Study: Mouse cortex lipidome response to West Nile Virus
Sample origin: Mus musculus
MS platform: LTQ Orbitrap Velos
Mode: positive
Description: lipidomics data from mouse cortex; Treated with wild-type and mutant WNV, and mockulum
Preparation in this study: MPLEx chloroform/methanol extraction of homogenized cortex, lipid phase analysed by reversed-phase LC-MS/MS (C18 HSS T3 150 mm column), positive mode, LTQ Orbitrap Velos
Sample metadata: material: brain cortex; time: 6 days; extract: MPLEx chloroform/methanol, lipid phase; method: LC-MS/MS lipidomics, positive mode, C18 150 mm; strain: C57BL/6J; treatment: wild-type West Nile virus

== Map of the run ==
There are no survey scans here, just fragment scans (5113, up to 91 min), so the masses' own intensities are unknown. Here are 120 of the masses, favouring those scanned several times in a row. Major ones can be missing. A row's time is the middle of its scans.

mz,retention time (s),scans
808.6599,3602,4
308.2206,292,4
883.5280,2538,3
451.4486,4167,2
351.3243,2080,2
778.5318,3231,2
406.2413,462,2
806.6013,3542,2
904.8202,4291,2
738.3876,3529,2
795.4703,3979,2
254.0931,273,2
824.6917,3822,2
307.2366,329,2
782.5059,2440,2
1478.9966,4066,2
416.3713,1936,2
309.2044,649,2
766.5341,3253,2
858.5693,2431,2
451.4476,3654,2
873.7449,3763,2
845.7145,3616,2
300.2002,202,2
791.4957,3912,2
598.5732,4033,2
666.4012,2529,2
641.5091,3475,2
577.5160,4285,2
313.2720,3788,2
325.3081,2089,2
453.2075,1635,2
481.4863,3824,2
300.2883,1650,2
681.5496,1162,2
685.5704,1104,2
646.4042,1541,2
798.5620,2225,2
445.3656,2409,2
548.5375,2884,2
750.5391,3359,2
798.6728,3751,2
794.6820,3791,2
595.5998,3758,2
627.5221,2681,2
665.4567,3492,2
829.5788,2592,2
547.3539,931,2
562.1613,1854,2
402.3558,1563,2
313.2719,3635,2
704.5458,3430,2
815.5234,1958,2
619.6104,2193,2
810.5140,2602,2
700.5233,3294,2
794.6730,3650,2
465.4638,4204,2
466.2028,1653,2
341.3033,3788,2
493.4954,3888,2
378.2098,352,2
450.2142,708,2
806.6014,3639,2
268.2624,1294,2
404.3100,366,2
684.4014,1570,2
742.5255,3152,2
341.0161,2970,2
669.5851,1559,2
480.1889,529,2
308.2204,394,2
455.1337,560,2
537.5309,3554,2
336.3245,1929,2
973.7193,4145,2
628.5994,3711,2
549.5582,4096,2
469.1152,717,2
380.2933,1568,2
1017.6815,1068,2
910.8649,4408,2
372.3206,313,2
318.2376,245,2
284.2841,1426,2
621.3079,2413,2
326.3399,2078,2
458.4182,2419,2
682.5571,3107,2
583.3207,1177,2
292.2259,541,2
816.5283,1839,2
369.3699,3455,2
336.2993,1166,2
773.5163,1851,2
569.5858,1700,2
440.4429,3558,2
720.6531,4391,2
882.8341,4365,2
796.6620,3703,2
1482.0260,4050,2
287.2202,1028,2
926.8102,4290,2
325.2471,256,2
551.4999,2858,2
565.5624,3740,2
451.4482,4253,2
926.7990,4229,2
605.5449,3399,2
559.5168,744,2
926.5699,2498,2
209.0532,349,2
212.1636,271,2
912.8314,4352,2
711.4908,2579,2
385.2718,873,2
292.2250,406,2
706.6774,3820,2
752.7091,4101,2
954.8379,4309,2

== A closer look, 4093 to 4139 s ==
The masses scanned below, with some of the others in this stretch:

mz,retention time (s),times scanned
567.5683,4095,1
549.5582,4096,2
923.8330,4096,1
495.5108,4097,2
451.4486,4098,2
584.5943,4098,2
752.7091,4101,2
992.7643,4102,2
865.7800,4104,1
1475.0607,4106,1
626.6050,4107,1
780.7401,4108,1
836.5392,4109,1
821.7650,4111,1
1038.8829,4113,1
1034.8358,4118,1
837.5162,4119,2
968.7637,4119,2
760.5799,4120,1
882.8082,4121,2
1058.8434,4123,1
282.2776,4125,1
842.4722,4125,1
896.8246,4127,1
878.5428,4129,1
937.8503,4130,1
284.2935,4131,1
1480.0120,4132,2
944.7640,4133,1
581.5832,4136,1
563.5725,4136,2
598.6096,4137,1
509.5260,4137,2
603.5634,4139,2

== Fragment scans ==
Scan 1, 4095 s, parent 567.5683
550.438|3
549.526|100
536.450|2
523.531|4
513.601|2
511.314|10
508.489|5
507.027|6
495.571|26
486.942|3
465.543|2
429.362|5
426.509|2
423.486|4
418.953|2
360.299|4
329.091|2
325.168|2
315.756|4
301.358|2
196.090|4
Ion formula probably C37H75O3+. This scan alone may not settle the call.

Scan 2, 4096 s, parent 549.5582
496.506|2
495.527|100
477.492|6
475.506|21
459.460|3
Ion formula probably C37H73O2+. This scan alone may not settle the call.

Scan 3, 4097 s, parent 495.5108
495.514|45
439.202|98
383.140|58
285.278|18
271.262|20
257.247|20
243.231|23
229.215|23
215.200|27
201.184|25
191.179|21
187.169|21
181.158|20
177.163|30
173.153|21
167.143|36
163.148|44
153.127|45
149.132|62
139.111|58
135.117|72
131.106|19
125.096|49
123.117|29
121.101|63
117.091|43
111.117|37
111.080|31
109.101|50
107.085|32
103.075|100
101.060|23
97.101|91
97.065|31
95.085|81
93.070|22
Ion formula probably C33H67O2+. Confidence 0.59.
Peaks:
  495.514 C33H67O2+ (precursor)
  285.278 C18H37O2+
  271.262 C17H35O2+
  257.247 C16H33O2+
  243.231 C15H31O2+
  229.215 C14H29O2+
  215.200 C13H27O2+
  201.184 C12H25O2+
  191.179 C14H23+
  187.169 C11H23O2+
  181.158 C12H21O+
  177.163 C13H21+
  173.153 C10H21O2+
  167.143 C11H19O+
  163.148 C12H19+
  153.127 C10H17O+
  149.132 C11H17+
  139.111 C9H15O+
  135.117 C10H15+
  131.106 C7H15O2+
  125.096 C8H13O+
  123.117 C9H15+
  121.101 C9H13+
  117.091 C6H13O2+
  111.117 C8H15+
  111.080 C7H11O+
  109.101 C8H13+
  107.085 C8H11+
  103.075 C5H11O2+
  101.060 C5H9O2+
  97.101 C7H13+
  97.065 C6H9O+
  95.085 C7H11+
  93.070 C7H9+

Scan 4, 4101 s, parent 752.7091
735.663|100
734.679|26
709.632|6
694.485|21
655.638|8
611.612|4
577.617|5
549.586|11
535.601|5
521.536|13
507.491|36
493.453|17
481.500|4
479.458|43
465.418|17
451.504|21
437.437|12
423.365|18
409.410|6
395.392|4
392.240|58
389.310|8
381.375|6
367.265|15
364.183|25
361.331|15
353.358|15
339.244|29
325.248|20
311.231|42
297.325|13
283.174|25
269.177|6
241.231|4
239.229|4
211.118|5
Ion formula probably C47H94NO5+.

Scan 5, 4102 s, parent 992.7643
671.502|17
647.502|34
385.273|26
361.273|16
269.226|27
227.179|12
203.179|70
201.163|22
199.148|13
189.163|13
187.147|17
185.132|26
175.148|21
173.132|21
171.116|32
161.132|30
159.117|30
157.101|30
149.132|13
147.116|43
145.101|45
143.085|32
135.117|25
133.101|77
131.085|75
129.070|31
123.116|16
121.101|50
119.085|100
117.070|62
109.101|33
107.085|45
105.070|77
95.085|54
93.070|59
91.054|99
Level 3: TG 62:14 | C65H98O6 | [M+NH4]+. Only the total of carbons and double bonds is known.
Peaks:
  671.502 C45H67O4+
  647.502 C43H67O4+
  385.273 C25H37O3+
  361.273 C23H37O3+
  269.226 C20H29+
  227.179 C17H23+
  203.179 C15H23+
  201.163 C15H21+
  199.148 C15H19+
  189.163 C14H21+
  187.147 C14H19+
  185.132 C14H17+
  175.148 C13H19+
  173.132 C13H17+
  171.116 C13H15+
  161.132 C12H17+
  159.117 C12H15+
  157.101 C12H13+
  149.132 C11H17+
  147.116 C11H15+
  145.101 C11H13+
  143.085 C11H11+
  135.117 C10H15+
  133.101 C10H13+
  131.085 C10H11+
  129.070 C10H9+
  123.116 C9H15+
  121.101 C9H13+
  119.085 C9H11+
  117.070 C9H9+
  109.101 C8H13+
  107.085 C8H11+
  105.070 C8H9+
  95.085 C7H11+
  93.070 C7H9+
  91.054 C7H7+

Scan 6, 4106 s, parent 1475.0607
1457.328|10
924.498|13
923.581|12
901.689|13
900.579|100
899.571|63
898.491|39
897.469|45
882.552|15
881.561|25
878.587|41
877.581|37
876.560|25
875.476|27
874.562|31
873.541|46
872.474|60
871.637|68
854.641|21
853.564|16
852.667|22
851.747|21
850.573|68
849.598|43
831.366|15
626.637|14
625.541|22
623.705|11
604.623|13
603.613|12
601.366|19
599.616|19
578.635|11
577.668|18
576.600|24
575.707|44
Ion formula probably C81H154NO17P2+. This scan alone may not settle the call. Some main peaks are unassigned, so the spectrum may be mixed.

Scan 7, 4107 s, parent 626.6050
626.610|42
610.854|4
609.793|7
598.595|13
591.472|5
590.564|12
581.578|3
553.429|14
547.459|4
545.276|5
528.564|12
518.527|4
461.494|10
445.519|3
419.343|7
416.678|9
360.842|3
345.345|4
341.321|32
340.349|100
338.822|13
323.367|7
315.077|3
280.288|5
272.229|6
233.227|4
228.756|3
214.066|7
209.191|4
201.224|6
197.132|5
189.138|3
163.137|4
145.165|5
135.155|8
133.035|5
Ion formula probably C39H80NO4+. This scan alone may not settle the call.

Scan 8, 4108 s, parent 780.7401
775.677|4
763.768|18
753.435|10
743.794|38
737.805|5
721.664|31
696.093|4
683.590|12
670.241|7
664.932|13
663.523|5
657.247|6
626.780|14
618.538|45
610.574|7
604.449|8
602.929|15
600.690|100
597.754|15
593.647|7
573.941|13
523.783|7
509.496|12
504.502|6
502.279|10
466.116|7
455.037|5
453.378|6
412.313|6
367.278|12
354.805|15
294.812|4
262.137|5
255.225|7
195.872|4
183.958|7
Ion formula probably C49H98NO5+.

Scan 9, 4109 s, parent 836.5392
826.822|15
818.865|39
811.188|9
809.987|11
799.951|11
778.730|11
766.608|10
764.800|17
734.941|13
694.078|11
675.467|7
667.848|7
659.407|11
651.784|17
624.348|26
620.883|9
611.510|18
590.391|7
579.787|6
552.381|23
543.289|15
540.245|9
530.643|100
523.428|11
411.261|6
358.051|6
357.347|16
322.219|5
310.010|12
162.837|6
Ion formula C46H79NO10P+; adduct and structure open. This scan alone may not settle the call.

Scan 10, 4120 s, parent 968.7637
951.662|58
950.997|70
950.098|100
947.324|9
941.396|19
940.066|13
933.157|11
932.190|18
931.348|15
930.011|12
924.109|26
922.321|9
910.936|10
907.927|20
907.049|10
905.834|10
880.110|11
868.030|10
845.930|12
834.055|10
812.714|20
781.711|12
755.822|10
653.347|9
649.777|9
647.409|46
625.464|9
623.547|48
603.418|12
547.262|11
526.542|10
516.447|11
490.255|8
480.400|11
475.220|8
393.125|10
Ion formula probably C63H102NO6+.

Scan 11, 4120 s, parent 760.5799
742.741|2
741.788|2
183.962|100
Ion formula probably C42H83NO8P+. This scan alone may not settle the call.

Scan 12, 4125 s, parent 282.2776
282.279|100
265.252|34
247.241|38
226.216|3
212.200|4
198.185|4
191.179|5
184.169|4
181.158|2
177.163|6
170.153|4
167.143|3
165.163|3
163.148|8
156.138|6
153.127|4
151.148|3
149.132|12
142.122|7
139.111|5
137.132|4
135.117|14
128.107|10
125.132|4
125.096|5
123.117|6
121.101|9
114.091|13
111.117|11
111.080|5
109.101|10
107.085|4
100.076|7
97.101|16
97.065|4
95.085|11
Tentatively the lipid FA 18:1 amide (C18H35NO, [M+H]+). Confidence 0.53.
Peaks:
  282.279 C18H36NO+ (precursor)
  265.252 C18H33O+ (loss of NH3)
  247.241 C18H31+ (loss of H2O + NH3)
  226.216 C14H28NO+ (loss of C4H8)
  212.200 C13H26NO+ (loss of C5H10)
  198.185 C12H24NO+ (loss of C6H12)
  184.169 C11H22NO+ (loss of C7H14)
  181.158 C12H21O+ (loss of C6H15N)
  170.153 C10H20NO+ (loss of C8H16)
  167.143 C11H19O+ (loss of C7H17N)
  165.163 C12H21+ (loss of C6H15NO)
  156.138 C9H18NO+ (loss of C9H18)
  153.127 C10H17O+ (loss of C8H19N)
  151.148 C11H19+ (loss of C7H17NO)
  149.132 C11H17+
  142.122 C8H16NO+ (loss of C10H20)
  139.111 C9H15O+ (loss of C9H21N)
  137.132 C10H17+ (loss of C8H19NO)
  135.117 C10H15+
  128.107 C7H14NO+ (loss of C11H22)
  125.132 C9H17+ (loss of C9H19NO)
  125.096 C8H13O+ (loss of C10H23N)
  123.117 C9H15+ (loss of C9H21NO)
  121.101 C9H13+
  114.091 C6H12NO+ (loss of C12H24)
  111.117 C8H15+ (loss of C10H21NO)
  111.080 C7H11O+ (loss of C11H25N)
  109.101 C8H13+ (loss of C10H23NO)
  107.085 C8H11+
  100.076 C5H10NO+ (loss of C13H26)
  97.101 C7H13+ (loss of C11H23NO)
  97.065 C6H9O+ (loss of C12H27N)
  95.085 C7H11+ (loss of C11H25NO)

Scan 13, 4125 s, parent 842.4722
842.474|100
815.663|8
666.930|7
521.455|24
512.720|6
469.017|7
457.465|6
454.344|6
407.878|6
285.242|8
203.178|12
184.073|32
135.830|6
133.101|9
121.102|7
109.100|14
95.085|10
Small ions: 133.101 C10H13+, 109.100 C8H13+, 95.085 C7H11+.

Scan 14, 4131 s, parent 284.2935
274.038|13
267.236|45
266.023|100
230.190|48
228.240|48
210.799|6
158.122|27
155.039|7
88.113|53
Ion formula C18H38NO+; adduct and structure open.

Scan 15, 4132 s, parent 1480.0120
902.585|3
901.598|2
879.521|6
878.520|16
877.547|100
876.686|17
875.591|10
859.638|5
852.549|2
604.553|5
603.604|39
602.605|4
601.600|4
Ion formula probably C81H150NaO17P2+. This scan alone may not settle the call. Some main peaks are unassigned, so the spectrum may be mixed.

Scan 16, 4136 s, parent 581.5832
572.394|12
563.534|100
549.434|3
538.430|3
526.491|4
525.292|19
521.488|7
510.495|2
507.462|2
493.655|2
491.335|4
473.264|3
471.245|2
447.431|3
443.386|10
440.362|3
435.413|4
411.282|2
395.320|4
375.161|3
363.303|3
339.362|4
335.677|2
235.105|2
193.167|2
Ion formula probably C38H77O3+. This scan alone may not settle the call. Some main peaks are unassigned, so the spectrum may be mixed.

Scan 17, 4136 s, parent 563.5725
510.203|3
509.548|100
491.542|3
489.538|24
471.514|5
Ion formula probably C38H75O2+. Another ion of the same compound would help confirm this.

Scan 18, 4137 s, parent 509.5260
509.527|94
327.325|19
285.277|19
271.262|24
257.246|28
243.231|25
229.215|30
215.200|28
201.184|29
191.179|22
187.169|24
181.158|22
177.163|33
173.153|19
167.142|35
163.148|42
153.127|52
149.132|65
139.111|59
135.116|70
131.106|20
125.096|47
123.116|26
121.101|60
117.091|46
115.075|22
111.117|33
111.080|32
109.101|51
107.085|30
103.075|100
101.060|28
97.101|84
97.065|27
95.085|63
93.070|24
Tentatively Methyl Tritriacontanoate, CCCCCCCCCCCCCCCCCCCCCCCCCCCCCCCCC(=O)OC or a related isomer (C34H68O2, [M+H]+). Confidence 0.51.
Peaks:
  509.527 C34H69O2+ (precursor)
  327.325 C21H43O2+ (loss of C13H26)
  285.277 C18H37O2+
  271.262 C17H35O2+
  257.246 C16H33O2+
  243.231 C15H31O2+
  229.215 C14H29O2+
  215.200 C13H27O2+
  201.184 C12H25O2+
  191.179 C14H23+
  187.169 C11H23O2+
  181.158 C12H21O+
  177.163 C13H21+
  173.153 C10H21O2+
  167.142 C11H19O+
  163.148 C12H19+
  153.127 C10H17O+
  149.132 C11H17+
  139.111 C9H15O+
  135.116 C10H15+
  131.106 C7H15O2+
  125.096 C8H13O+
  123.116 C9H15+
  121.101 C9H13+
  117.091 C6H13O2+
  115.075 C6H11O2+
  111.117 C8H15+
  111.080 C7H11O+
  109.101 C8H13+
  107.085 C8H11+
  103.075 C5H11O2+
  101.060 C5H9O2+
  97.101 C7H13+
  97.065 C6H9O+
  95.085 C7H11+
  93.070 C7H9+
Possible structures for C34H68O2 [M+H]+ (probability):
  Methyl Tritriacontanoate, CCCCCCCCCCCCCCCCCCCCCCCCCCCCCCCCC(=O)OC (0.14)
  decyl tetracosanoate, CCCCCCCCCCCCCCCCCCCCCCCC(=O)OCCCCCCCCCC (0.08)
  octyl hexacosanoate, CCCCCCCCCCCCCCCCCCCCCCCCCC(=O)OCCCCCCCC (0.06)
  not listed (0.72)

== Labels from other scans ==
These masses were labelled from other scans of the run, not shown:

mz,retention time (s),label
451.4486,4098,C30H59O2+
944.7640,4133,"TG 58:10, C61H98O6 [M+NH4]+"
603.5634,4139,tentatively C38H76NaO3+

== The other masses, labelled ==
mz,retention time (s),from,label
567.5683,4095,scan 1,tentatively C37H75O3+
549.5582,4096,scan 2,tentatively C37H73O2+
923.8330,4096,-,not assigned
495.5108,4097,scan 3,tentatively C33H67O2+
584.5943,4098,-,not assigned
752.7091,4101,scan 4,tentatively C47H94NO5+
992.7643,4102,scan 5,"TG 62:14, C65H98O6 [M+NH4]+"
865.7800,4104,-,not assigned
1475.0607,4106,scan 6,tentatively C81H154NO17P2+ (the spectrum may be mixed)
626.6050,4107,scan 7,tentatively C39H80NO4+
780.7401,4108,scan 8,tentatively C49H98NO5+
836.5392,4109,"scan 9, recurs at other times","probably C46H79NO10P+ (perhaps background, or a peak's tail)"
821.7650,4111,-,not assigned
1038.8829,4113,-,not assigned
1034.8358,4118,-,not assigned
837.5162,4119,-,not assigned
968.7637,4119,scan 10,tentatively C63H102NO6+
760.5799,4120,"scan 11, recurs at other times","tentatively C42H83NO8P+ (perhaps background, or a peak's tail)"
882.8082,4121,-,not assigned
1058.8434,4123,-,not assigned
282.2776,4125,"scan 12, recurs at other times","tentatively FA 18:1 amide, C18H35NO [M+H]+, usually a lab contaminant (perhaps background, or a peak's tail)"
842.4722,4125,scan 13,not assigned
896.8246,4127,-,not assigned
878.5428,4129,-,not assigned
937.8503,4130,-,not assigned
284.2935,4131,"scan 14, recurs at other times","probably C18H38NO+ (perhaps background, or a peak's tail)"
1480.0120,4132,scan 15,tentatively C81H150NaO17P2+ (the spectrum may be mixed)
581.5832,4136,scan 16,tentatively C38H77O3+ (the spectrum may be mixed)
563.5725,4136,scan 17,tentatively C38H75O2+
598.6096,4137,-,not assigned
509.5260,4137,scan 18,"tentatively Methyl Tritriacontanoate or an isomer, C34H68O2 [M+H]+"